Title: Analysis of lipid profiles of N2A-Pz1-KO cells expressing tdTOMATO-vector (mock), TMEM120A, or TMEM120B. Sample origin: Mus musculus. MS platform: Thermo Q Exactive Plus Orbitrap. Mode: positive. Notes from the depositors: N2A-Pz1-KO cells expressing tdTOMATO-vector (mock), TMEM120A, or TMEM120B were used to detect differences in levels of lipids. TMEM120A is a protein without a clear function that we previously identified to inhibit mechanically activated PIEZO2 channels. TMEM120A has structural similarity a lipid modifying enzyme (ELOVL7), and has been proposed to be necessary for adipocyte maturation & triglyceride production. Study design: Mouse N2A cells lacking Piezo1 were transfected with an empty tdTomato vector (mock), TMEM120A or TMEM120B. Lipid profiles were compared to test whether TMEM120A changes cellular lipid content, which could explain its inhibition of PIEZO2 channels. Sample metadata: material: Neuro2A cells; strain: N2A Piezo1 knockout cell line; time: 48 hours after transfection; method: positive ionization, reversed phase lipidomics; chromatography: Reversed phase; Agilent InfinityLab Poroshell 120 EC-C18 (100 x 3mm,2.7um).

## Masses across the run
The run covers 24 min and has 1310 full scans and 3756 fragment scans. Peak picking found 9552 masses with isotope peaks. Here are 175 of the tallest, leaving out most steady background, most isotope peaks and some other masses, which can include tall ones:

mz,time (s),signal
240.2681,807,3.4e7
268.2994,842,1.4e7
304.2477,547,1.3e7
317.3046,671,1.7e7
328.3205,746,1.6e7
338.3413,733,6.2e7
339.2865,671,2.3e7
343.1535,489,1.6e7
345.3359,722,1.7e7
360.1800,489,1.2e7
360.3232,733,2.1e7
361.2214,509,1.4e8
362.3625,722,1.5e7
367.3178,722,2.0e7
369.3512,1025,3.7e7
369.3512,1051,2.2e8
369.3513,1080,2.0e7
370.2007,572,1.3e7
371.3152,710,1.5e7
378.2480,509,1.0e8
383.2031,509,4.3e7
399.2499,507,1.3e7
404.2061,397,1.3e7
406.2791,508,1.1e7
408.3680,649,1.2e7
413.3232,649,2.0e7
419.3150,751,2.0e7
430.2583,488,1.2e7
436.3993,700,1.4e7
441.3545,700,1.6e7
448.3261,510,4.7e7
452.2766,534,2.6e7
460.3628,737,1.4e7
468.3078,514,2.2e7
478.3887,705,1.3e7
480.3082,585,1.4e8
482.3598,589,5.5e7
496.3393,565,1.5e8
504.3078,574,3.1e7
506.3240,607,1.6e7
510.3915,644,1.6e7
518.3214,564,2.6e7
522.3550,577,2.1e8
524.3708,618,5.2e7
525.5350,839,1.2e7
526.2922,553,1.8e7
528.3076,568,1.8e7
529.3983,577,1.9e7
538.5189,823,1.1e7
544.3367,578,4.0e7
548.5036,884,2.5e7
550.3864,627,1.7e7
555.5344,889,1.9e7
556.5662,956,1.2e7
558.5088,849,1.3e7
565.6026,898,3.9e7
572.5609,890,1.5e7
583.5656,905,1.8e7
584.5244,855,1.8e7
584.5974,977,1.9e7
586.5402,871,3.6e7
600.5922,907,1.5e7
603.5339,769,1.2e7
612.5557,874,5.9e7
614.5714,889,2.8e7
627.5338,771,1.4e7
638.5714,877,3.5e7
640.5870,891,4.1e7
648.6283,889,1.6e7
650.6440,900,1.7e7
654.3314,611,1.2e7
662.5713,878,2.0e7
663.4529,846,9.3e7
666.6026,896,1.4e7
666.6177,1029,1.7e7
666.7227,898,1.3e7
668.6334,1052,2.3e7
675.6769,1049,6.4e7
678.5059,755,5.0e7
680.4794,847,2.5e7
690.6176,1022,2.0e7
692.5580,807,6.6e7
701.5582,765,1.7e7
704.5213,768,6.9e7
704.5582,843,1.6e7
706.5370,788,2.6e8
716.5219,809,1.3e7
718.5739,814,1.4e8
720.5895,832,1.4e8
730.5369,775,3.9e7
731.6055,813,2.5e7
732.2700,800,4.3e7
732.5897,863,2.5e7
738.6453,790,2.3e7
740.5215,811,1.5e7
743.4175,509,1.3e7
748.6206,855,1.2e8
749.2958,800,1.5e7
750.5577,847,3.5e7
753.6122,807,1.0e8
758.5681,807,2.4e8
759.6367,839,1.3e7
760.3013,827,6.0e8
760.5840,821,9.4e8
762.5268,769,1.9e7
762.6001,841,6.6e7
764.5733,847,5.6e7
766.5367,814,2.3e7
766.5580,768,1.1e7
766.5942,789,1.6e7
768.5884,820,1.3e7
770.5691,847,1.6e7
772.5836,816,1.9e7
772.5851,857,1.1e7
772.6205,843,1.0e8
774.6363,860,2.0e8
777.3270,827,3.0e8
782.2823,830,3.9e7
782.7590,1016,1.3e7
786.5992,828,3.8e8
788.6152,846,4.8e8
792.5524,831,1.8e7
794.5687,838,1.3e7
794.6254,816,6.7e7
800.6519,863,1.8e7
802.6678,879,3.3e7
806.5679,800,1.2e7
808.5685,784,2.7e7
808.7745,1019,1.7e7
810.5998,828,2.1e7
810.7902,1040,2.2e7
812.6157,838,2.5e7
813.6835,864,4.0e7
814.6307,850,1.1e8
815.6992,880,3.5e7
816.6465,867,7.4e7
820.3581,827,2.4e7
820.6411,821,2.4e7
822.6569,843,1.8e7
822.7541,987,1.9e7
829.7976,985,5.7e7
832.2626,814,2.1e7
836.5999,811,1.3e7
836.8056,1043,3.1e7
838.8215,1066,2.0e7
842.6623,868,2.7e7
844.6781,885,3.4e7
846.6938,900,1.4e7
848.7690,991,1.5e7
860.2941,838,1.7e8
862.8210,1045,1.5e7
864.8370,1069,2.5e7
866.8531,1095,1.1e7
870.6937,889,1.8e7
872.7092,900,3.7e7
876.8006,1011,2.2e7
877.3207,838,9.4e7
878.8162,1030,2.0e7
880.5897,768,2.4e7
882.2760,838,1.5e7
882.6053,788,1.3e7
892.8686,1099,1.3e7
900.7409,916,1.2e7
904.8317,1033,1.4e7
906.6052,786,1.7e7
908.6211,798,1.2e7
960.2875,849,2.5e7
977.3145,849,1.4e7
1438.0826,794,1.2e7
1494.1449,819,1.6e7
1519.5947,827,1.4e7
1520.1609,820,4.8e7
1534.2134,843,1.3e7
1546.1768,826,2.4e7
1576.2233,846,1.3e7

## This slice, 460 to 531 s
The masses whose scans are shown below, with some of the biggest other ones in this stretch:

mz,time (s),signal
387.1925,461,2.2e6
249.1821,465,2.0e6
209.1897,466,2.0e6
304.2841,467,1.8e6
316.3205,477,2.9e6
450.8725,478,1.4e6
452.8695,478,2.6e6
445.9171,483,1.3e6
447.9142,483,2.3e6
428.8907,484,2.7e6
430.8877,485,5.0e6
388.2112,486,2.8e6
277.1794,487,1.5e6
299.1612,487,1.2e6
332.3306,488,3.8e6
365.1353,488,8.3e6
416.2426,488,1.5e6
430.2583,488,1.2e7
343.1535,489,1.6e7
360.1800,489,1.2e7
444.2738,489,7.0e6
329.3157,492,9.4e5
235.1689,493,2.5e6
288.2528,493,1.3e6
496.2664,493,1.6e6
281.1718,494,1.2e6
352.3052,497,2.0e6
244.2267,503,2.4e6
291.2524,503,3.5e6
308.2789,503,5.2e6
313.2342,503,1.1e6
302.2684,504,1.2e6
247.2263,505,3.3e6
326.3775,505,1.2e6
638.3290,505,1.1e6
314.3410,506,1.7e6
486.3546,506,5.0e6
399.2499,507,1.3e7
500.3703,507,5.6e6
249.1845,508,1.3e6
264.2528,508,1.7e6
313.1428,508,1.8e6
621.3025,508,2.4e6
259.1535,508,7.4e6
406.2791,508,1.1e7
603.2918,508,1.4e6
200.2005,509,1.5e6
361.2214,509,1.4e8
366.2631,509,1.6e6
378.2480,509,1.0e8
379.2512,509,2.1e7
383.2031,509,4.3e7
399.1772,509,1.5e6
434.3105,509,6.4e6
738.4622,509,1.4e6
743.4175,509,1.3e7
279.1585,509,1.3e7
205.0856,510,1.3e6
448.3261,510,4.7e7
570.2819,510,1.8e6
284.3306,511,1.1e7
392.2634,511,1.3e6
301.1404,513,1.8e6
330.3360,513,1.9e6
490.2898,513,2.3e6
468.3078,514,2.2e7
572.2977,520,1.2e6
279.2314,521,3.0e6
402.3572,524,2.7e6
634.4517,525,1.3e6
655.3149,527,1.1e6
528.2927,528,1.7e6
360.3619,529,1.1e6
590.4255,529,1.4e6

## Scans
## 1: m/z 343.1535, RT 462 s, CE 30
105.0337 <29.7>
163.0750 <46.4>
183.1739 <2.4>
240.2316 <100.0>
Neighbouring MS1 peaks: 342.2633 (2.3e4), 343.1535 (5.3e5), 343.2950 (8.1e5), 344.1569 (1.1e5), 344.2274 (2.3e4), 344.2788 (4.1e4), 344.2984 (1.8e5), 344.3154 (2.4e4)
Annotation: Ion formula probably C20H23O5+. Some main peaks are unassigned, so the spectrum may be mixed. The spectrum may be mixed.

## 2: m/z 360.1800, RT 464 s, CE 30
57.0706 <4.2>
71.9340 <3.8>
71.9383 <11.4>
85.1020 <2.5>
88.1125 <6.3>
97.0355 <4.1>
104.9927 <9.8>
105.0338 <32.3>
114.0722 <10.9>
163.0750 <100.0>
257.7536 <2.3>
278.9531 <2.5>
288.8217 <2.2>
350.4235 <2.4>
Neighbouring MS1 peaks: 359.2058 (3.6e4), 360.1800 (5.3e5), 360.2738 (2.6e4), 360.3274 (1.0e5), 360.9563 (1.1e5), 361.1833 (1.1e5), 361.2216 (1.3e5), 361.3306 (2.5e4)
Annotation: Comes out with scan 1, and together they fit one molecule, C20H22O5, as [M+H]+ there and [M+NH4]+ here. The ion is then C20H26NO5+.
Candidates for C20H22O5 [M+NH4]+, with the chance of each: Di(propylene glycol) dibenzoate, CC(COCC(C)OC(=O)c1ccccc1)OC(=O)c1ccccc1 (0.13); 2-(2-benzoyloxypropoxy)propyl benzoate, CC(COC(=O)c1ccccc1)OCC(C)OC(=O)c1ccccc1 (0.08); not listed (0.79)
Peak formulas, by exact mass: m/z 163.0750 C10H11O2+ (loss of C10H15NO3); m/z 105.0338 C7H5O+; m/z 57.0706 C4H9+

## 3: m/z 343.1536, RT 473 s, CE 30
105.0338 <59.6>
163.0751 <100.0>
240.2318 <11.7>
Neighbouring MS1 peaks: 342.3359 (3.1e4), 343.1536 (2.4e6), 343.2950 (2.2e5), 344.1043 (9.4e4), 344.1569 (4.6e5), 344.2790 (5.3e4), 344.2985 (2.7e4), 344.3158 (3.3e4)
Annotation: [M+H]+ of C20H22O5; probably Di(propylene glycol) dibenzoate, CC(COCC(C)OC(=O)c1ccccc1)OC(=O)c1ccccc1 or a near isomer. Confidence 0.83. Class: Benzene and substituted derivatives.
Candidates for C20H22O5 [M+H]+, with the chance of each: Di(propylene glycol) dibenzoate, CC(COCC(C)OC(=O)c1ccccc1)OC(=O)c1ccccc1 (0.30); 2-(2-benzoyloxypropoxy)propyl benzoate, CC(COC(=O)c1ccccc1)OCC(C)OC(=O)c1ccccc1 (0.11); 3-(3-benzoyloxypropoxy)propyl benzoate, O=C(OCCCOCCCOC(=O)c1ccccc1)c1ccccc1 (0.10); 2-(1-benzoyloxypropan-2-yloxy)propyl benzoate, CC(COC(=O)c1ccccc1)OC(C)COC(=O)c1ccccc1 (0.09); not listed (0.40)
Peak formulas, by exact mass: m/z 163.0751 C10H11O2+ (loss of C10H12O3); m/z 105.0338 C7H5O+

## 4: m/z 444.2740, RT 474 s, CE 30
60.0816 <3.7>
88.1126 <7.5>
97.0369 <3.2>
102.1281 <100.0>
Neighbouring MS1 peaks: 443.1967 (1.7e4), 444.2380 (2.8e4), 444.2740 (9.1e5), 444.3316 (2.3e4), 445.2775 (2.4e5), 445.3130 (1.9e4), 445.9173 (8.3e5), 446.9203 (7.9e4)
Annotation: Candidate ion formulas, none certain: C26H38NO5+ 0.82. If C26H38NO5+: assigned ions: 102.1281 C6H16N+, 88.1126 C5H14N+.

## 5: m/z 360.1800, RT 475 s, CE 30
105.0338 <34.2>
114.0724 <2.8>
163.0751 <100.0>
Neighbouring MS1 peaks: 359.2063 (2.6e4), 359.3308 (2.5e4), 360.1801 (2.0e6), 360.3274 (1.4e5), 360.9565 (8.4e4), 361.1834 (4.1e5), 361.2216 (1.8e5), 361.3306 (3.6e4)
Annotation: Comes out with scan 3, and together they fit one molecule, C20H22O5, as [M+H]+ there and [M+NH4]+ here. Tentatively Di(propylene glycol) dibenzoate, CC(COCC(C)OC(=O)c1ccccc1)OC(=O)c1ccccc1 or a related isomer (C20H22O5, [M+NH4]+). Confidence 0.60. Class: Benzene and substituted derivatives.
Candidates for C20H22O5 [M+NH4]+, with the chance of each: Di(propylene glycol) dibenzoate, CC(COCC(C)OC(=O)c1ccccc1)OC(=O)c1ccccc1 (0.34); 2-(2-benzoyloxypropoxy)propyl benzoate, CC(COC(=O)c1ccccc1)OCC(C)OC(=O)c1ccccc1 (0.16); 3-(3-benzoyloxypropoxy)propyl benzoate, O=C(OCCCOCCCOC(=O)c1ccccc1)c1ccccc1 (0.08); 2-(1-benzoyloxypropan-2-yloxy)propyl benzoate, CC(COC(=O)c1ccccc1)OC(C)COC(=O)c1ccccc1 (0.03); not listed (0.39)
Peak formulas, by exact mass: m/z 163.0751 C10H11O2+ (loss of C10H15NO3); m/z 105.0338 C7H5O+

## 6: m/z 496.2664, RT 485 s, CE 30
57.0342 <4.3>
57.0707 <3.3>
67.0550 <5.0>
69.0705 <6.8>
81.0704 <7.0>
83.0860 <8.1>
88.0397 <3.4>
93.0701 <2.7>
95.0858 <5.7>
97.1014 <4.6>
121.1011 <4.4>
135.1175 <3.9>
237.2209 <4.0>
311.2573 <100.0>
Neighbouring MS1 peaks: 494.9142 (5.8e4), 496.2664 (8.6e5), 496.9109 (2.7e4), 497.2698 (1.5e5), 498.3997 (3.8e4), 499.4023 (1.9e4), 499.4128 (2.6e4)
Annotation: The ion is C22H43NO9P+.

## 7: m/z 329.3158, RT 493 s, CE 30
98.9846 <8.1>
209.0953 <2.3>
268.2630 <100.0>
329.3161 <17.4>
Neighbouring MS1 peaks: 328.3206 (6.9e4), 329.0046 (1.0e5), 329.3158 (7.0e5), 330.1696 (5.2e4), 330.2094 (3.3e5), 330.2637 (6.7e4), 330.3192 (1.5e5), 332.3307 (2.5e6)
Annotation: The ion is C19H41N2O2+.

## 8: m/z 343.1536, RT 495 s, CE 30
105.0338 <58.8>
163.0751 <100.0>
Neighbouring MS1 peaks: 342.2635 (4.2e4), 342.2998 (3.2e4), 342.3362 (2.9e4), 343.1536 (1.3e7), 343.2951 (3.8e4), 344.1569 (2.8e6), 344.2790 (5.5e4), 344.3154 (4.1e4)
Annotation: Likely formula C20H22O5 ([M+H]+, ion C20H23O5+). Confidence 0.75.
Candidates for C20H22O5 [M+H]+, with the chance of each: 3-(3-benzoyloxypropoxy)propyl benzoate, O=C(OCCCOCCCOC(=O)c1ccccc1)c1ccccc1 (0.13); 2-(2-benzoyloxypropoxy)propyl benzoate, CC(COC(=O)c1ccccc1)OCC(C)OC(=O)c1ccccc1 (0.12); Di(propylene glycol) dibenzoate, CC(COCC(C)OC(=O)c1ccccc1)OC(=O)c1ccccc1 (0.11); not listed (0.64)
Peak formulas, by exact mass: m/z 163.0751 C10H11O2+ (loss of C10H12O3); m/z 105.0338 C7H5O+

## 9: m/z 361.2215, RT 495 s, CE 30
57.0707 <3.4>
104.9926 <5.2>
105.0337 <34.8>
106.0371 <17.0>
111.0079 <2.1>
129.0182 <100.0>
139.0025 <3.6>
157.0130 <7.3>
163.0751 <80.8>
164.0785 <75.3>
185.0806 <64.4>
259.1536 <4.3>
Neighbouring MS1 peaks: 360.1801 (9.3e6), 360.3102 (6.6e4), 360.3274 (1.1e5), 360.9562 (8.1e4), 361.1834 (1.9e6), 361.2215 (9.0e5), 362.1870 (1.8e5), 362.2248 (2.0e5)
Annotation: Tentatively Tributyl citrate, CCCCOC(=O)CC(O)(CC(=O)OCCCC)C(=O)OCCCC (C18H32O7, [M+H]+). Confidence 0.52. The spectrum may be mixed.
Candidates for C18H32O7 [M+H]+, with the chance of each: Tributyl citrate, CCCCOC(=O)CC(O)(CC(=O)OCCCC)C(=O)OCCCC (0.52); tris(2-methylpropyl) 2-hydroxypropane-1,2,3-tricarboxylate, CC(C)COC(=O)CC(O)(CC(=O)OCC(C)C)C(=O)OCC(C)C (0.10); dibutyl 2-(1-butylperoxyethenyl)-2-hydroxybutanedioate, C=C(OOCCCC)C(O)(CC(=O)OCCCC)C(=O)OCCCC (0.10); CCCCOC(=O)CC(O)(CC(=O)OCC(C)C)C(=O)OCC(C)C (0.04); CCCCOC(=O)CC(O)(CC(=O)OCC(C)C)C(=O)OCCCC (0.03); not listed (0.21)
Peak formulas, by exact mass: m/z 185.0806 C9H13O4+ (loss of C9H20O3); m/z 163.0751 C10H11O2+; m/z 157.0130 C6H5O5+; m/z 129.0182 C5H5O4+; m/z 105.0337 C7H5O+

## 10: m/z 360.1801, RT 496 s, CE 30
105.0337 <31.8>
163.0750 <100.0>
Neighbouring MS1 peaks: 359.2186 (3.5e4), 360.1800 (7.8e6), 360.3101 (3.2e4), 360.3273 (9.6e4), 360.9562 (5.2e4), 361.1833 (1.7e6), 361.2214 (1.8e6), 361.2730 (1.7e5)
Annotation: This mass peaks at the same time as that of scan 3, and together they fit one molecule, C20H22O5, as [M+H]+ there and [M+NH4]+ here. Tentatively Di(propylene glycol) dibenzoate, CC(COCC(C)OC(=O)c1ccccc1)OC(=O)c1ccccc1 or a related isomer (C20H22O5, [M+NH4]+). Confidence 0.60. Class: Benzene and substituted derivatives.
Candidates for C20H22O5 [M+NH4]+, with the chance of each: Di(propylene glycol) dibenzoate, CC(COCC(C)OC(=O)c1ccccc1)OC(=O)c1ccccc1 (0.34); 2-(2-benzoyloxypropoxy)propyl benzoate, CC(COC(=O)c1ccccc1)OCC(C)OC(=O)c1ccccc1 (0.16); 3-(3-benzoyloxypropoxy)propyl benzoate, O=C(OCCCOCCCOC(=O)c1ccccc1)c1ccccc1 (0.08); 2-(1-benzoyloxypropan-2-yloxy)propyl benzoate, CC(COC(=O)c1ccccc1)OC(C)COC(=O)c1ccccc1 (0.03); not listed (0.39)
Peak formulas, by exact mass: m/z 163.0750 C10H11O2+ (loss of C10H15NO3); m/z 105.0337 C7H5O+

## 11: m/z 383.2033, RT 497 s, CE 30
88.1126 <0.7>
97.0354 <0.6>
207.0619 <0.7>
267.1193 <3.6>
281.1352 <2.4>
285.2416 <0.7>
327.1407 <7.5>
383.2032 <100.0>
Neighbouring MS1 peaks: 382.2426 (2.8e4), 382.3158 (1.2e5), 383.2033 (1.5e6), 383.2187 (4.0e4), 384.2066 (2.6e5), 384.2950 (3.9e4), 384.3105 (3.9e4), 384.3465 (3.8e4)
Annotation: Elutes with scan 9, and the two masses fit one molecule, C18H32O7, as [M+H]+ there and [M+Na]+ here. That would make the ion C18H32NaO7+.

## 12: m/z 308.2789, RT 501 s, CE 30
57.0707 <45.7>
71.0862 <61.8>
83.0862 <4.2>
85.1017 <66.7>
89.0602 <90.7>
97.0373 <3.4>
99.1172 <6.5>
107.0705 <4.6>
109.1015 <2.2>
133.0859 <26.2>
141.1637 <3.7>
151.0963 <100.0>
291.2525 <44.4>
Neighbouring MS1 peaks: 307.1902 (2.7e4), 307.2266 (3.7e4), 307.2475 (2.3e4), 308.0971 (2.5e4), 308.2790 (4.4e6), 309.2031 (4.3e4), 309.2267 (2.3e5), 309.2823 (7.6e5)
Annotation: Likely formula C16H34O4 ([M+NH4]+, ion C16H38NO4+). Confidence 0.97. Class: Organooxygen compounds.
Candidates for C16H34O4 [M+NH4]+, with the chance of each: 2-[2-(2-decoxyethoxy)ethoxy]ethanol, CCCCCCCCCCOCCOCCOCCO (0.49); 2-[2-[2-(8-methylnonoxy)ethoxy]ethoxy]ethanol, CC(C)CCCCCCCOCCOCCOCCO (0.14); 2-[2-[2-(3-methylnonoxy)ethoxy]ethoxy]ethanol, CCCCCCC(C)CCOCCOCCOCCO (0.06); 2-[2-[2-(7-methylnonoxy)ethoxy]ethoxy]ethanol, CCC(C)CCCCCCOCCOCCOCCO (0.04); not listed (0.27)
Peak formulas, by exact mass: m/z 151.0963 C6H15O4+ (loss of C10H23N); m/z 107.0705 C4H11O3+; m/z 99.1172 C7H15+; m/z 85.1017 C6H13+; m/z 83.0862 C6H11+; m/z 71.0862 C5H11+; m/z 57.0707 C4H9+

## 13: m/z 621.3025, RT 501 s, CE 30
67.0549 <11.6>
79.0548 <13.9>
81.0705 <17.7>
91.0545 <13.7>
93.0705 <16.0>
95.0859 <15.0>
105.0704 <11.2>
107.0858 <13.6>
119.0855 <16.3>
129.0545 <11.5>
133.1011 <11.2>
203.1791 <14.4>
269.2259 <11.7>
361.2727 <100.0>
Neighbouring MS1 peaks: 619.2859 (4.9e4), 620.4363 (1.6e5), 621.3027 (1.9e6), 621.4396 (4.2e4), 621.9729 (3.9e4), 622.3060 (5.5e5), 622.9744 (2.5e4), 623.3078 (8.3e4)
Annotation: The ion is C29H50O12P+. Confidence 0.99. Class: Glycerophospholipids.
Peak formulas, by exact mass: m/z 203.1791 C15H23+; m/z 133.1011 C10H13+; m/z 129.0545 C6H9O3+; m/z 119.0855 C9H11+; m/z 107.0858 C8H11+; m/z 105.0704 C8H9+; m/z 95.0859 C7H11+; m/z 93.0705 C7H9+; m/z 91.0545 C7H7+; m/z 81.0705 C6H9+; m/z 79.0548 C6H7+; m/z 67.0549 C5H7+

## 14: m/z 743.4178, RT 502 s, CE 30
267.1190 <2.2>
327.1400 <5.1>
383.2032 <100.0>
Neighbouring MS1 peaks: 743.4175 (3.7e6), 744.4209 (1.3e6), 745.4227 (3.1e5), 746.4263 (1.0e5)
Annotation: Comes out with scan 9, and together they fit one molecule, C18H32O7, as [M+H]+ there and [2M+Na]+ here. So this ion is probably C36H64NaO14+.

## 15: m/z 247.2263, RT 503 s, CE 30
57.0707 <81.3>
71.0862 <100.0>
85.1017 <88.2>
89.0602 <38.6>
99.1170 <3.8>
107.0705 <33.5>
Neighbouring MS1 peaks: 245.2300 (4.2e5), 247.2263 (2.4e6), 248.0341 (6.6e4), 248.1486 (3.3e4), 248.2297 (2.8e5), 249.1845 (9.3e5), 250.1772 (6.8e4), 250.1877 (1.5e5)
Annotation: The ion is C14H31O3+. Confidence 1.00. Class: Organooxygen compounds.
Peak formulas, by exact mass: m/z 107.0705 C4H11O3+ (loss of C10H20); m/z 85.1017 C6H13+ (loss of C8H18O3); m/z 71.0862 C5H11+ (loss of C9H20O3); m/z 57.0707 C4H9+ (loss of C10H22O3)

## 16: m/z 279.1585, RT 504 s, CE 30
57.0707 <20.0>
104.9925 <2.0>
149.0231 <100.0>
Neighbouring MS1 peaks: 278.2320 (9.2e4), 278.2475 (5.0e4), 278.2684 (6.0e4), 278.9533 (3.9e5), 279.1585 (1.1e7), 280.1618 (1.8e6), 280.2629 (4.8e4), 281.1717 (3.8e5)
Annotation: Likely formula C16H22O4 ([M+H]+, ion C16H23O4+). Confidence 1.00. Class: Benzene and substituted derivatives.
Peak formulas, by exact mass: m/z 149.0231 C8H5O3+ (loss of C8H18O); m/z 57.0707 C4H9+

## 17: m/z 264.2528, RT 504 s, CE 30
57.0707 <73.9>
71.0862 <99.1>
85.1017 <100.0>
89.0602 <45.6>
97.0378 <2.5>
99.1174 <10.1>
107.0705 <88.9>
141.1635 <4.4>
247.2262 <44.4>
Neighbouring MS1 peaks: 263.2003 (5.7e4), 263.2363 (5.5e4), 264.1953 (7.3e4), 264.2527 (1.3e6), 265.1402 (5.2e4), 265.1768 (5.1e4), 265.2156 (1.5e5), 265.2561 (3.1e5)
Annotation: Likely formula C14H30O3 ([M+NH4]+, ion C14H34NO3+). Confidence 0.95.
Candidates for C14H30O3 [M+NH4]+, with the chance of each: 2-(2-decoxyethoxy)ethanol, CCCCCCCCCCOCCOCCO (0.24); 2-[2-(8-methylnonoxy)ethoxy]ethanol, CC(C)CCCCCCCOCCOCCO (0.08); 2-[2-(7-methylnonoxy)ethoxy]ethanol, CCC(C)CCCCCCOCCOCCO (0.04); not listed (0.64)
Peak formulas, by exact mass: m/z 141.1635 C10H21+; m/z 107.0705 C4H11O3+ (loss of C10H23N); m/z 99.1174 C7H15+; m/z 85.1017 C6H13+; m/z 71.0862 C5H11+; m/z 57.0707 C4H9+

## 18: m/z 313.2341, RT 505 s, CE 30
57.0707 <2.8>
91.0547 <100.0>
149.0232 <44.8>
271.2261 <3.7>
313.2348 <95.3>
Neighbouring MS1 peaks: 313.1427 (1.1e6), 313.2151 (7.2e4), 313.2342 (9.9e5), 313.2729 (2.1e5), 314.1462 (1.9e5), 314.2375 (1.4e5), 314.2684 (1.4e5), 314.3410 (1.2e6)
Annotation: Appears at about the same time as scan 12, and the two masses fit one molecule, C16H34O4, as [M+NH4]+ there and [M+Na]+ here. Tentatively 2-[2-(2-decoxyethoxy)ethoxy]ethanol, CCCCCCCCCCOCCOCCOCCO or a related isomer (C16H34O4, [M+Na]+). Confidence 0.50. Class: Organooxygen compounds. This ion alone may not settle the call. The spectrum may be mixed.
Peak formulas, by exact mass: m/z 313.2348 precursor; m/z 91.0547 C7H7+

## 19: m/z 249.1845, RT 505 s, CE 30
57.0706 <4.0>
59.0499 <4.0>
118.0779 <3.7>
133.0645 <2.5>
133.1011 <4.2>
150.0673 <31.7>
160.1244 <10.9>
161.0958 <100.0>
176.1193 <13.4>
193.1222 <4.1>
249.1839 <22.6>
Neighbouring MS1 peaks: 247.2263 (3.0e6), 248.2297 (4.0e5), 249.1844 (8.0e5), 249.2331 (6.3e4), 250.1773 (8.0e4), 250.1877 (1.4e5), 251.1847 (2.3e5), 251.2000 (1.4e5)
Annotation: Likely formula C16H24O2 ([M+H]+, ion C16H25O2+). Confidence 0.83.
Peak formulas, by exact mass: m/z 249.1839 precursor; m/z 193.1222 C12H17O2+ (loss of C4H8); m/z 176.1193 C12H16O+•; m/z 161.0958 C11H13O+ (loss of C5H12O); m/z 160.1244 C12H16+•; m/z 150.0673 C9H10O2+•; m/z 133.1011 C10H13+ (loss of C6H12O2); m/z 57.0706 C4H9+ (loss of C12H16O2)

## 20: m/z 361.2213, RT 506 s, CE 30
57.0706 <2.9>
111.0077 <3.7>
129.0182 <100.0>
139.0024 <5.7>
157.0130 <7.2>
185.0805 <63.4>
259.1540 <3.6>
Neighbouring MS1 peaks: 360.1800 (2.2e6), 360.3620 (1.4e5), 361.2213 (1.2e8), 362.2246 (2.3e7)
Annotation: C18H32O7, seen as [M+H]+. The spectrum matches Tributyl citrate, CCCCOC(=O)CC(O)(CC(=O)OCCCC)C(=O)OCCCC (MSI level 2). (Organic acids and derivatives > Carboxylic acids and derivatives).
Peak formulas, by exact mass: m/z 185.0805 C9H13O4+ (loss of C9H20O3); m/z 157.0130 C6H5O5+; m/z 129.0182 C5H5O4+; m/z 111.0077 C5H3O3+; m/z 57.0706 C4H9+ from *CCCC

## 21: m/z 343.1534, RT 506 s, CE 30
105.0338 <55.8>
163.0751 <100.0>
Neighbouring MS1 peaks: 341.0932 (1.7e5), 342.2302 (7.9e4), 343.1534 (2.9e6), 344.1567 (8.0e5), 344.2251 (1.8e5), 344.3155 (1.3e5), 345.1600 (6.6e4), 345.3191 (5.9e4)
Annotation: Likely formula C20H22O5 ([M+H]+, ion C20H23O5+). Confidence 0.75.
Candidates for C20H22O5 [M+H]+, with the chance of each: 3-(3-benzoyloxypropoxy)propyl benzoate, O=C(OCCCOCCCOC(=O)c1ccccc1)c1ccccc1 (0.13); 2-(2-benzoyloxypropoxy)propyl benzoate, CC(COC(=O)c1ccccc1)OCC(C)OC(=O)c1ccccc1 (0.12); Di(propylene glycol) dibenzoate, CC(COCC(C)OC(=O)c1ccccc1)OC(=O)c1ccccc1 (0.11); not listed (0.64)
Peak formulas, by exact mass: m/z 163.0751 C10H11O2+ (loss of C10H12O3); m/z 105.0338 C7H5O+

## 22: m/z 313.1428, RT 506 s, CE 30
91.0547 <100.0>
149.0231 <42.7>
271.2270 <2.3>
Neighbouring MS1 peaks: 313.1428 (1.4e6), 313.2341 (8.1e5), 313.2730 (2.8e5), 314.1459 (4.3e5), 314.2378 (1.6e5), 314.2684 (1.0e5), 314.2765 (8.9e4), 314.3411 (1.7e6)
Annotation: Benzyl butyl phthalate, CCCCOC(=O)c1ccccc1C(=O)OCc1ccccc1 or a close isomer (C19H20O4, [M+H]+). Confidence 0.94. Class: Benzene and substituted derivatives.
Peak formulas, by exact mass: m/z 149.0231 C8H5O3+ (loss of C11H16O); m/z 91.0547 C7H7+

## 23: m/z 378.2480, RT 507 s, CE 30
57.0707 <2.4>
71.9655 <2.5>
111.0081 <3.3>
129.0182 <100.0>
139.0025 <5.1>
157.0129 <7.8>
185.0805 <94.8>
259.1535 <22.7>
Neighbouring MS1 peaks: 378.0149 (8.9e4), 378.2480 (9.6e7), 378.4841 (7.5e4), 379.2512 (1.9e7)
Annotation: Comes out with scan 20, and together they fit one molecule, C18H32O7, as [M+H]+ there and [M+NH4]+ here. Putatively Tributyl citrate (C18H32O7, [M+NH4]+): O(CCCC)C(=O)CC(O)(CC(=O)OCCCC)C(=O)OCCCC. Compound class: Organic acids and derivatives / Carboxylic acids and derivatives.
Peak formulas, by exact mass: m/z 185.0805 C9H13O4+; m/z 157.0129 C6H5O5+; m/z 129.0182 C5H5O4+; m/z 111.0081 C5H3O3+; m/z 57.0707 C4H9+ from *CCCC

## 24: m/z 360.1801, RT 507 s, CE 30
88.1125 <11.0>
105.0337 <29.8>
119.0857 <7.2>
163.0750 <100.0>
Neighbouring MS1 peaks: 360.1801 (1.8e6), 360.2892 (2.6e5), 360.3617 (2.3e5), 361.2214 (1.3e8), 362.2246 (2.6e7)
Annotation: This mass peaks at the same time as that of scan 3, and the two masses fit one molecule, C20H22O5, as [M+H]+ there and [M+NH4]+ here. Tentatively Di(propylene glycol) dibenzoate, CC(COCC(C)OC(=O)c1ccccc1)OC(=O)c1ccccc1 (C20H22O5, [M+NH4]+). Confidence 0.50. Class: Benzene and substituted derivatives.
Candidates for C20H22O5 [M+NH4]+, with the chance of each: Di(propylene glycol) dibenzoate, CC(COCC(C)OC(=O)c1ccccc1)OC(=O)c1ccccc1 (0.50); 2-(2-benzoyloxypropoxy)propyl benzoate, CC(COC(=O)c1ccccc1)OCC(C)OC(=O)c1ccccc1 (0.20); 2-(1-benzoyloxypropan-2-yloxy)propyl benzoate, CC(COC(=O)c1ccccc1)OC(C)COC(=O)c1ccccc1 (0.11); 3-(3-benzoyloxypropoxy)propyl benzoate, O=C(OCCCOCCCOC(=O)c1ccccc1)c1ccccc1 (0.05); not listed (0.14)
Peak formulas, by exact mass: m/z 163.0750 C10H11O2+ (loss of C10H15NO3); m/z 119.0857 C9H11+; m/z 105.0337 C7H5O+

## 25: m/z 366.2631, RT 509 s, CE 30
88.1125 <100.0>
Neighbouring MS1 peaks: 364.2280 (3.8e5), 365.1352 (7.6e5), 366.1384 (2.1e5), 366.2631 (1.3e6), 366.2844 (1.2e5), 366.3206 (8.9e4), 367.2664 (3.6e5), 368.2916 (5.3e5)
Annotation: Precursor ion composition C21H36NO4+; no structure assigned.
Peak formulas, by exact mass: m/z 88.1125 C5H14N+

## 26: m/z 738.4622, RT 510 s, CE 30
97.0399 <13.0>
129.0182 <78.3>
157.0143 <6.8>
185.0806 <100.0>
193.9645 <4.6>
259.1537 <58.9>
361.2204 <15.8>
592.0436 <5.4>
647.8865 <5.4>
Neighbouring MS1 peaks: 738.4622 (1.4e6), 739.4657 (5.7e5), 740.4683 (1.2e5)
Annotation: Comes out with scan 20, and the two masses fit one molecule, C18H32O7, as [M+H]+ there and [2M+NH4]+ here. Tentatively Tributyl citrate, CCCCOC(=O)CC(O)(CC(=O)OCCCC)C(=O)OCCCC (C18H32O7, [2M+NH4]+). This ion alone may not settle the call. Confidence 0.66.
Peak formulas, by exact mass: m/z 259.1537 C13H23O5+; m/z 185.0806 C9H13O4+; m/z 157.0143 C6H5O5+; m/z 129.0182 C5H5O4+

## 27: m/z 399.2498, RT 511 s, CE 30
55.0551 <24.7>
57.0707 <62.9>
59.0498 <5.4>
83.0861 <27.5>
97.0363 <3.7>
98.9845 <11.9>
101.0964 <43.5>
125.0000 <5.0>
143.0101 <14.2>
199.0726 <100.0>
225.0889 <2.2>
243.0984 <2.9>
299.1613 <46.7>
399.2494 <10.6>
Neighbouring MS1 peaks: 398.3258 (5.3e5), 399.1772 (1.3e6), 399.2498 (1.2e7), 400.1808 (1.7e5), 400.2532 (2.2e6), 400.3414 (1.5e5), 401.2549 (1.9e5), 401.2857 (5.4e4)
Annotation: Tri(butoxyethyl)phosphate, CCCCOCCOP(=O)(OCCOCCCC)OCCOCCCC; C18H39O7P, [M+H]+. No standard was run. Confidence 0.97.
Candidates for C18H39O7P [M+H]+, with the chance of each: Tri(butoxyethyl)phosphate, CCCCOCCOP(=O)(OCCOCCCC)OCCOCCCC (0.97); not listed (0.03)
Peak formulas, by exact mass: m/z 399.2494 precursor; m/z 199.0726 C6H16O5P+; m/z 143.0101 C2H8O5P+; m/z 125.0000 C2H6O4P+; m/z 101.0964 C6H13O+ from *CCOCCCC; m/z 98.9845 H4O4P+; m/z 83.0861 C6H11+; m/z 59.0498 C3H7O+; m/z 57.0707 C4H9+ from *CCCC; m/z 55.0551 C4H7+

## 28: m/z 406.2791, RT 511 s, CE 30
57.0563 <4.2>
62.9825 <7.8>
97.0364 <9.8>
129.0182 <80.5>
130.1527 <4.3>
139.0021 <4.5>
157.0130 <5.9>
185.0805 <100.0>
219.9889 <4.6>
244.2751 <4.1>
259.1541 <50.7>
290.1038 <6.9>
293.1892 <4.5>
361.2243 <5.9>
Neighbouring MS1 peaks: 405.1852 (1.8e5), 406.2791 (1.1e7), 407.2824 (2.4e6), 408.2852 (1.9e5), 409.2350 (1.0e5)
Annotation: Likely formula C20H36O7 ([M+NH4]+, ion C20H40NO7+). Confidence 0.98. Class: Carboxylic acids and derivatives.
Candidates for C20H36O7 [M+NH4]+, with the chance of each: CCCCCCOC(=O)C(O)(CC(=O)OCCCC)CC(=O)OCCCC (0.28); CCCCCCOC(=O)CC(O)(CC(=O)OCCCC)C(=O)OCCCC (in silico) (0.15); tributyl 2-ethoxypropane-1,2,3-tricarboxylate, CCCCOC(=O)CC(CC(=O)OCCCC)(OCC)C(=O)OCCCC (0.04); not listed (0.53)
Peak formulas, by exact mass: m/z 259.1541 C13H23O5+ (loss of C7H17NO2); m/z 185.0805 C9H13O4+; m/z 157.0130 C6H5O5+; m/z 129.0182 C5H5O4+

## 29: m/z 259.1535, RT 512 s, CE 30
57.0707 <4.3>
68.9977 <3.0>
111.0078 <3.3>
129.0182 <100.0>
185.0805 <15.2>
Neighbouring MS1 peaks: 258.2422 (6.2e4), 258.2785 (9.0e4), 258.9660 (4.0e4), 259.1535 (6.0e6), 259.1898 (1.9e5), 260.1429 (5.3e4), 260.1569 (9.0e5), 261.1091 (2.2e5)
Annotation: Comes out with scan 28, whose fragments include this mass, so it may be a piece formed before the scan. Without that clue: Likely formula C13H22O5 ([M+H]+, ion C13H23O5+). Confidence 0.96.
Candidates for C13H22O5 [M+H]+, with the chance of each: bis(2-methylpropyl) 3-oxopentanedioate, CC(C)COC(=O)CC(=O)CC(=O)OCC(C)C (0.13); dibutyl 3-oxopentanedioate, CCCCOC(=O)CC(=O)CC(=O)OCCCC (0.08); dibutyl 2-acetylpropanedioate, CCCCOC(=O)C(C(C)=O)C(=O)OCCCC (0.06); bis(2-methylpropyl) 2-acetylpropanedioate, CC(=O)C(C(=O)OCC(C)C)C(=O)OCC(C)C (0.05); not listed (0.68)
Peak formulas, by exact mass: m/z 185.0805 C9H13O4+ (loss of C4H10O); m/z 129.0182 C5H5O4+ (loss of C8H18O); m/z 57.0707 C4H9+

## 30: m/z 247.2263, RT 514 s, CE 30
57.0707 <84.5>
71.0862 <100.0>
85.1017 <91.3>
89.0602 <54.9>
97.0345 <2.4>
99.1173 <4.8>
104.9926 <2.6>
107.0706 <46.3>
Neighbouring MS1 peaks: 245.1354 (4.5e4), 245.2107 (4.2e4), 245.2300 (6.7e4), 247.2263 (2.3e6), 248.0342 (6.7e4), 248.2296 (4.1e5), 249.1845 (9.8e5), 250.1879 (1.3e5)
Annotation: Appears at about the same time as scan 17, and the two masses fit one molecule, C14H30O3, as [M+NH4]+ there and [M+H]+ here. Tentatively 2-(2-decoxyethoxy)ethanol, CCCCCCCCCCOCCOCCO or a related isomer (C14H30O3, [M+H]+). Confidence 0.69. Class: Organooxygen compounds.
Peak formulas, by exact mass: m/z 107.0706 C4H11O3+ (loss of C10H20); m/z 99.1173 C7H15+ (loss of C7H16O3); m/z 85.1017 C6H13+ (loss of C8H18O3); m/z 71.0862 C5H11+ (loss of C9H20O3); m/z 57.0707 C4H9+ (loss of C10H22O3)

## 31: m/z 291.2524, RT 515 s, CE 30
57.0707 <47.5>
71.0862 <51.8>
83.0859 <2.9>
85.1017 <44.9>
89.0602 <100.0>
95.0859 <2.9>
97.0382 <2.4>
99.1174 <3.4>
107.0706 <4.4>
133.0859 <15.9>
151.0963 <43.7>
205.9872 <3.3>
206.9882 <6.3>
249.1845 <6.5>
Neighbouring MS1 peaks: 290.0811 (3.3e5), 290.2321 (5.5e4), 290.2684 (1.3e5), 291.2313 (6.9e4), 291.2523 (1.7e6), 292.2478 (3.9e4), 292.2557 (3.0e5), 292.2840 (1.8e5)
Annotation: Appears at about the same time as scan 18, and the two masses fit one molecule, C16H34O4, as [M+Na]+ there and [M+H]+ here. Tentatively 2-[2-(2-decoxyethoxy)ethoxy]ethanol, CCCCCCCCCCOCCOCCOCCO or a related isomer (C16H34O4, [M+H]+). Confidence 0.53.
Peak formulas, by exact mass: m/z 151.0963 C6H15O4+ (loss of C10H20); m/z 107.0706 C4H11O3+ (loss of C12H24O); m/z 85.1017 C6H13+; m/z 71.0862 C5H11+; m/z 57.0707 C4H9+

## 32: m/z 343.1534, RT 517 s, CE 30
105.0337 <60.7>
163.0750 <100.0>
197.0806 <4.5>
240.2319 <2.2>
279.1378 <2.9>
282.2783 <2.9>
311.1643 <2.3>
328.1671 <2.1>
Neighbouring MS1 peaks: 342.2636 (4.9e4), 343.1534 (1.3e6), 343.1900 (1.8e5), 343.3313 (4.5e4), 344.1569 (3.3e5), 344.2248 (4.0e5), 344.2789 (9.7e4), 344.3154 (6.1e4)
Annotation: [M+H]+ of C20H22O5; probably Di(propylene glycol) dibenzoate, CC(COCC(C)OC(=O)c1ccccc1)OC(=O)c1ccccc1 or a near isomer. Confidence 0.83. Class: Benzene and substituted derivatives.
Candidates for C20H22O5 [M+H]+, with the chance of each: Di(propylene glycol) dibenzoate, CC(COCC(C)OC(=O)c1ccccc1)OC(=O)c1ccccc1 (0.34); 2-(2-benzoyloxypropoxy)propyl benzoate, CC(COC(=O)c1ccccc1)OCC(C)OC(=O)c1ccccc1 (0.11); 3-(3-benzoyloxypropoxy)propyl benzoate, O=C(OCCCOCCCOC(=O)c1ccccc1)c1ccccc1 (0.10); 2-(1-benzoyloxypropan-2-yloxy)propyl benzoate, CC(COC(=O)c1ccccc1)OC(C)COC(=O)c1ccccc1 (0.09); not listed (0.36)
Peak formulas, by exact mass: m/z 197.0806 C10H13O4+ (loss of C10H10O); m/z 163.0750 C10H11O2+ (loss of C10H12O3); m/z 105.0337 C7H5O+

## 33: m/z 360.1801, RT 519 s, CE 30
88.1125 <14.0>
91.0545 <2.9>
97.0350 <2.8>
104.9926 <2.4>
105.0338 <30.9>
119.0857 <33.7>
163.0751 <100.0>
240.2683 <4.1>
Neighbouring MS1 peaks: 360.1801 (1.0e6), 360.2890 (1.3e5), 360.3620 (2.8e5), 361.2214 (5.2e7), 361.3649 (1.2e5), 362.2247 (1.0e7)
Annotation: This mass peaks at the same time as that of scan 3, and together they fit one molecule, C20H22O5, as [M+H]+ there and [M+NH4]+ here. Tentatively Di(propylene glycol) dibenzoate, CC(COCC(C)OC(=O)c1ccccc1)OC(=O)c1ccccc1 or a related isomer (C20H22O5, [M+NH4]+). Confidence 0.68. Class: Benzene and substituted derivatives.
Candidates for C20H22O5 [M+NH4]+, with the chance of each: Di(propylene glycol) dibenzoate, CC(COCC(C)OC(=O)c1ccccc1)OC(=O)c1ccccc1 (0.48); 2-(2-benzoyloxypropoxy)propyl benzoate, CC(COC(=O)c1ccccc1)OCC(C)OC(=O)c1ccccc1 (0.20); 2-(1-benzoyloxypropan-2-yloxy)propyl benzoate, CC(COC(=O)c1ccccc1)OC(C)COC(=O)c1ccccc1 (0.11); 3-(3-benzoyloxypropoxy)propyl benzoate, O=C(OCCCOCCCOC(=O)c1ccccc1)c1ccccc1 (0.05); not listed (0.16)
Peak formulas, by exact mass: m/z 163.0751 C10H11O2+ (loss of C10H15NO3); m/z 119.0857 C9H11+; m/z 105.0338 C7H5O+

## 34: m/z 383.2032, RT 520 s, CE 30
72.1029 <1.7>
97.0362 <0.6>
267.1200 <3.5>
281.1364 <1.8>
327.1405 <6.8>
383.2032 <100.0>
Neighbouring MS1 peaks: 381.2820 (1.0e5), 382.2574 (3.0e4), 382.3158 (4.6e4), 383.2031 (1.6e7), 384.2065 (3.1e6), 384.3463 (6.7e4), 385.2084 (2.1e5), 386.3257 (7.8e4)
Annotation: This mass peaks at the same time as that of scan 20, and together they fit one molecule, C18H32O7, as [M+H]+ there and [M+Na]+ here. So this ion is probably C18H32NaO7+.

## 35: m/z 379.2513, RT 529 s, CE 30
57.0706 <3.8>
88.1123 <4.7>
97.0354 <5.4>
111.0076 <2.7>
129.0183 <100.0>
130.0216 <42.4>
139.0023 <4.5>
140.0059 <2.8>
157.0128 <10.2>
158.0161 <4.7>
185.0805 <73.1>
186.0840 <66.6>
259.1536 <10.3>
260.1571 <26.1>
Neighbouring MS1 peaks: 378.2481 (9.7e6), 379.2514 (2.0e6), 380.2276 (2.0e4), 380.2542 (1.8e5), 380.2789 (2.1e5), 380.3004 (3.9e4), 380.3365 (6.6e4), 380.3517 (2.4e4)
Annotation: Tentatively Tributyl citrate, CCCCOC(=O)CC(O)(CC(=O)OCCCC)C(=O)OCCCC (C18H32O7, [M+NH4]+). The selected precursor is its M+1 isotope peak. Confidence 0.68.

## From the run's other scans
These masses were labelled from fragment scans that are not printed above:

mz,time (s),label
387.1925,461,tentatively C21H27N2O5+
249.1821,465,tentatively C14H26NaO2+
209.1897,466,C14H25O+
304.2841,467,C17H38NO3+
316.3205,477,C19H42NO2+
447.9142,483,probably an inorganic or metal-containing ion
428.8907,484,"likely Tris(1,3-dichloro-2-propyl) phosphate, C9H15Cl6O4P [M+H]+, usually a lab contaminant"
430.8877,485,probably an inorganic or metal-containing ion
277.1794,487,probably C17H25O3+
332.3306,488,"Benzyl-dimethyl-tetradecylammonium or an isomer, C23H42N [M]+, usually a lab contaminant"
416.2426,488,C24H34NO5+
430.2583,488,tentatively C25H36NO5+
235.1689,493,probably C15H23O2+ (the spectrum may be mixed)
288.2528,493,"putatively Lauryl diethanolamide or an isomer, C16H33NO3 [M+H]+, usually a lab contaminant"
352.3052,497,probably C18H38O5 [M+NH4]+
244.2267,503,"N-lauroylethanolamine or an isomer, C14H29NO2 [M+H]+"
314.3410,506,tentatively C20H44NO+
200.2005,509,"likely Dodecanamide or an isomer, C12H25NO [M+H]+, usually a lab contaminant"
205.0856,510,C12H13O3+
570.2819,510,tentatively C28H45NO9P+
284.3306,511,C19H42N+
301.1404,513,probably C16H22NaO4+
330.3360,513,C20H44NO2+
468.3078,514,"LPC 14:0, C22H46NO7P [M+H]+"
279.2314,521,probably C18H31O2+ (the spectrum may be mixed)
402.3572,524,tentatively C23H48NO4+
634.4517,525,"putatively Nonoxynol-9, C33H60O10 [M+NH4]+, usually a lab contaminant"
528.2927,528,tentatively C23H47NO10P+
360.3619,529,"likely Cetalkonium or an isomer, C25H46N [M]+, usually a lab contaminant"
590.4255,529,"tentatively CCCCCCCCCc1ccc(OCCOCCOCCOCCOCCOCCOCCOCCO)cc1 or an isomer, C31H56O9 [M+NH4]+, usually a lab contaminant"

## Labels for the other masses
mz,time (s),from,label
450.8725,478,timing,"probably [M+Na]+ of the molecule that gives 428.8907 (likely Tris(1,3-dichloro-2-propyl) phosphate), usually a lab contaminant"
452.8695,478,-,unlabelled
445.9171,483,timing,"probably [M+NH4]+ of the molecule that gives 428.8907 (likely Tris(1,3-dichloro-2-propyl) phosphate), usually a lab contaminant"
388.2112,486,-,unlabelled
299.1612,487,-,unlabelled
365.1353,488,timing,"probably [M+Na]+ of the molecule that gives 343.1535 (likely Di(propylene glycol) dibenzoate or an isomer), usually a lab contaminant"
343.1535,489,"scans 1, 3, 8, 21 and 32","likely Di(propylene glycol) dibenzoate or an isomer, C20H22O5 [M+H]+, usually a lab contaminant"
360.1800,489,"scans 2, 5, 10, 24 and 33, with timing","probably [M+NH4]+ of the molecule that gives 343.1535 (likely Di(propylene glycol) dibenzoate or an isomer), usually a lab contaminant"
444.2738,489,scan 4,unlabelled
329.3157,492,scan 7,probably C19H41N2O2+
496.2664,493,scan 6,probably C22H43NO9P+
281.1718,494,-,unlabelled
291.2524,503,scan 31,"tentatively 2-[2-(2-decoxyethoxy)ethoxy]ethanol or an isomer, C16H34O4 [M+H]+, usually a lab contaminant"
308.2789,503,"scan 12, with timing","probably [M+NH4]+ of the molecule that gives 291.2524 (tentatively 2-[2-(2-decoxyethoxy)ethoxy]ethanol or an isomer), usually a lab contaminant"
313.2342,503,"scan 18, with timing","probably [M+Na]+ of the molecule that gives 291.2524 (tentatively 2-[2-(2-decoxyethoxy)ethoxy]ethanol or an isomer), usually a lab contaminant"
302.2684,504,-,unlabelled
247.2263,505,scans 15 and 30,"tentatively 2-(2-decoxyethoxy)ethanol or an isomer, C14H30O3 [M+H]+, usually a lab contaminant"
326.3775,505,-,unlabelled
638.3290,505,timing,probably [M+NH4]+ of the molecule that gives 621.3025 (C29H49O12P)
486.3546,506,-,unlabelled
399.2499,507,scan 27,"Tri(butoxyethyl)phosphate, C18H39O7P [M+H]+, usually a lab contaminant"
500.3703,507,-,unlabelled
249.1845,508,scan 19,probably C16H24O2 [M+H]+
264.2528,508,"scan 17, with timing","probably [M+NH4]+ of the molecule that gives 247.2263 (tentatively 2-(2-decoxyethoxy)ethanol or an isomer), usually a lab contaminant"
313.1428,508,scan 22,"Benzyl butyl phthalate or an isomer, C19H20O4 [M+H]+, usually a lab contaminant"
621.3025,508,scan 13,"C29H50O12P+, which with 638.3290 and 603.2918 fits [M+H]+ of C29H49O12P"
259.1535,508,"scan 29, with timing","C13H23O5+, probably an in-source fragment of the molecule that gives 406.2791 (C20H36O7)"
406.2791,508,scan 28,probably C20H36O7 [M+NH4]+
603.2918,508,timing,probably [M+H-H2O]+ of the molecule that gives 621.3025 (C29H49O12P)
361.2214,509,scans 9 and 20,"putatively Tributyl citrate, C18H32O7 [M+H]+, usually a lab contaminant"
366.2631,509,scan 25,C21H36NO4+
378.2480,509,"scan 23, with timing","probably [M+NH4]+ of the molecule that gives 361.2214 (putatively Tributyl citrate), usually a lab contaminant"
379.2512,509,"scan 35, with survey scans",probably an isotope peak of 378.2480
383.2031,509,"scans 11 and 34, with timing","probably [M+Na]+ of the molecule that gives 361.2214 (putatively Tributyl citrate), usually a lab contaminant"
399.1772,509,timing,"probably [M+K]+ of the molecule that gives 361.2214 (putatively Tributyl citrate), usually a lab contaminant"
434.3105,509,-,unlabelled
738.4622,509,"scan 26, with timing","probably [2M+NH4]+ of the molecule that gives 361.2214 (putatively Tributyl citrate), usually a lab contaminant"
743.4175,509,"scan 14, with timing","probably [2M+Na]+ of the molecule that gives 361.2214 (putatively Tributyl citrate), usually a lab contaminant"
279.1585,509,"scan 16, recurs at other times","probably C16H22O4 [M+H]+ (perhaps background, or a peak's tail)"
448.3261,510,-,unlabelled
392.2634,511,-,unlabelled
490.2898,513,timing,probably [M+Na]+ of the molecule that gives 468.3078 (LPC 14:0)
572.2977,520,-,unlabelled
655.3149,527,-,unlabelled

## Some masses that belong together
- At 484 s, 3 masses probably come from one molecule, likely Tris(1,3-dichloro-2-propyl) phosphate (C9H15Cl6O4P), usually a lab contaminant: 428.8907 [M+H]+, 450.8725 [M+Na]+ and 445.9171 [M+NH4]+.
- At 489 s, 3 masses probably come from one molecule, likely Di(propylene glycol) dibenzoate or an isomer (C20H22O5), usually a lab contaminant: 343.1535 [M+H]+, 365.1353 [M+Na]+ and 360.1800 [M+NH4]+.
- At 503 s, 3 masses probably come from one molecule, tentatively 2-[2-(2-decoxyethoxy)ethoxy]ethanol or an isomer (C16H34O4), usually a lab contaminant: 291.2524 [M+H]+, 313.2342 [M+Na]+ and 308.2789 [M+NH4]+.
- At 505 s, 2 masses probably come from one molecule, tentatively 2-(2-decoxyethoxy)ethanol or an isomer (C14H30O3), usually a lab contaminant: 247.2263 [M+H]+ and 264.2528 [M+NH4]+.
- At 508 s, 3 masses probably come from one molecule, C29H49O12P: 621.3025 [M+H]+, 638.3290 [M+NH4]+ and 603.2918 [M+H-H2O]+.
- At 508 s, 2 masses probably come from one molecule, C20H36O7: 406.2791 [M+NH4]+ and 259.1535 fragment.
- At 509 s, 6 masses probably come from one molecule, putatively Tributyl citrate (C18H32O7), usually a lab contaminant: 361.2214 [M+H]+, 383.2031 [M+Na]+, 378.2480 [M+NH4]+, 399.1772 [M+K]+, 743.4175 [2M+Na]+ and 738.4622 [2M+NH4]+.
- At 514 s, 2 masses probably come from one molecule, LPC 14:0 (C22H46NO7P): 468.3078 [M+H]+ and 490.2898 [M+Na]+.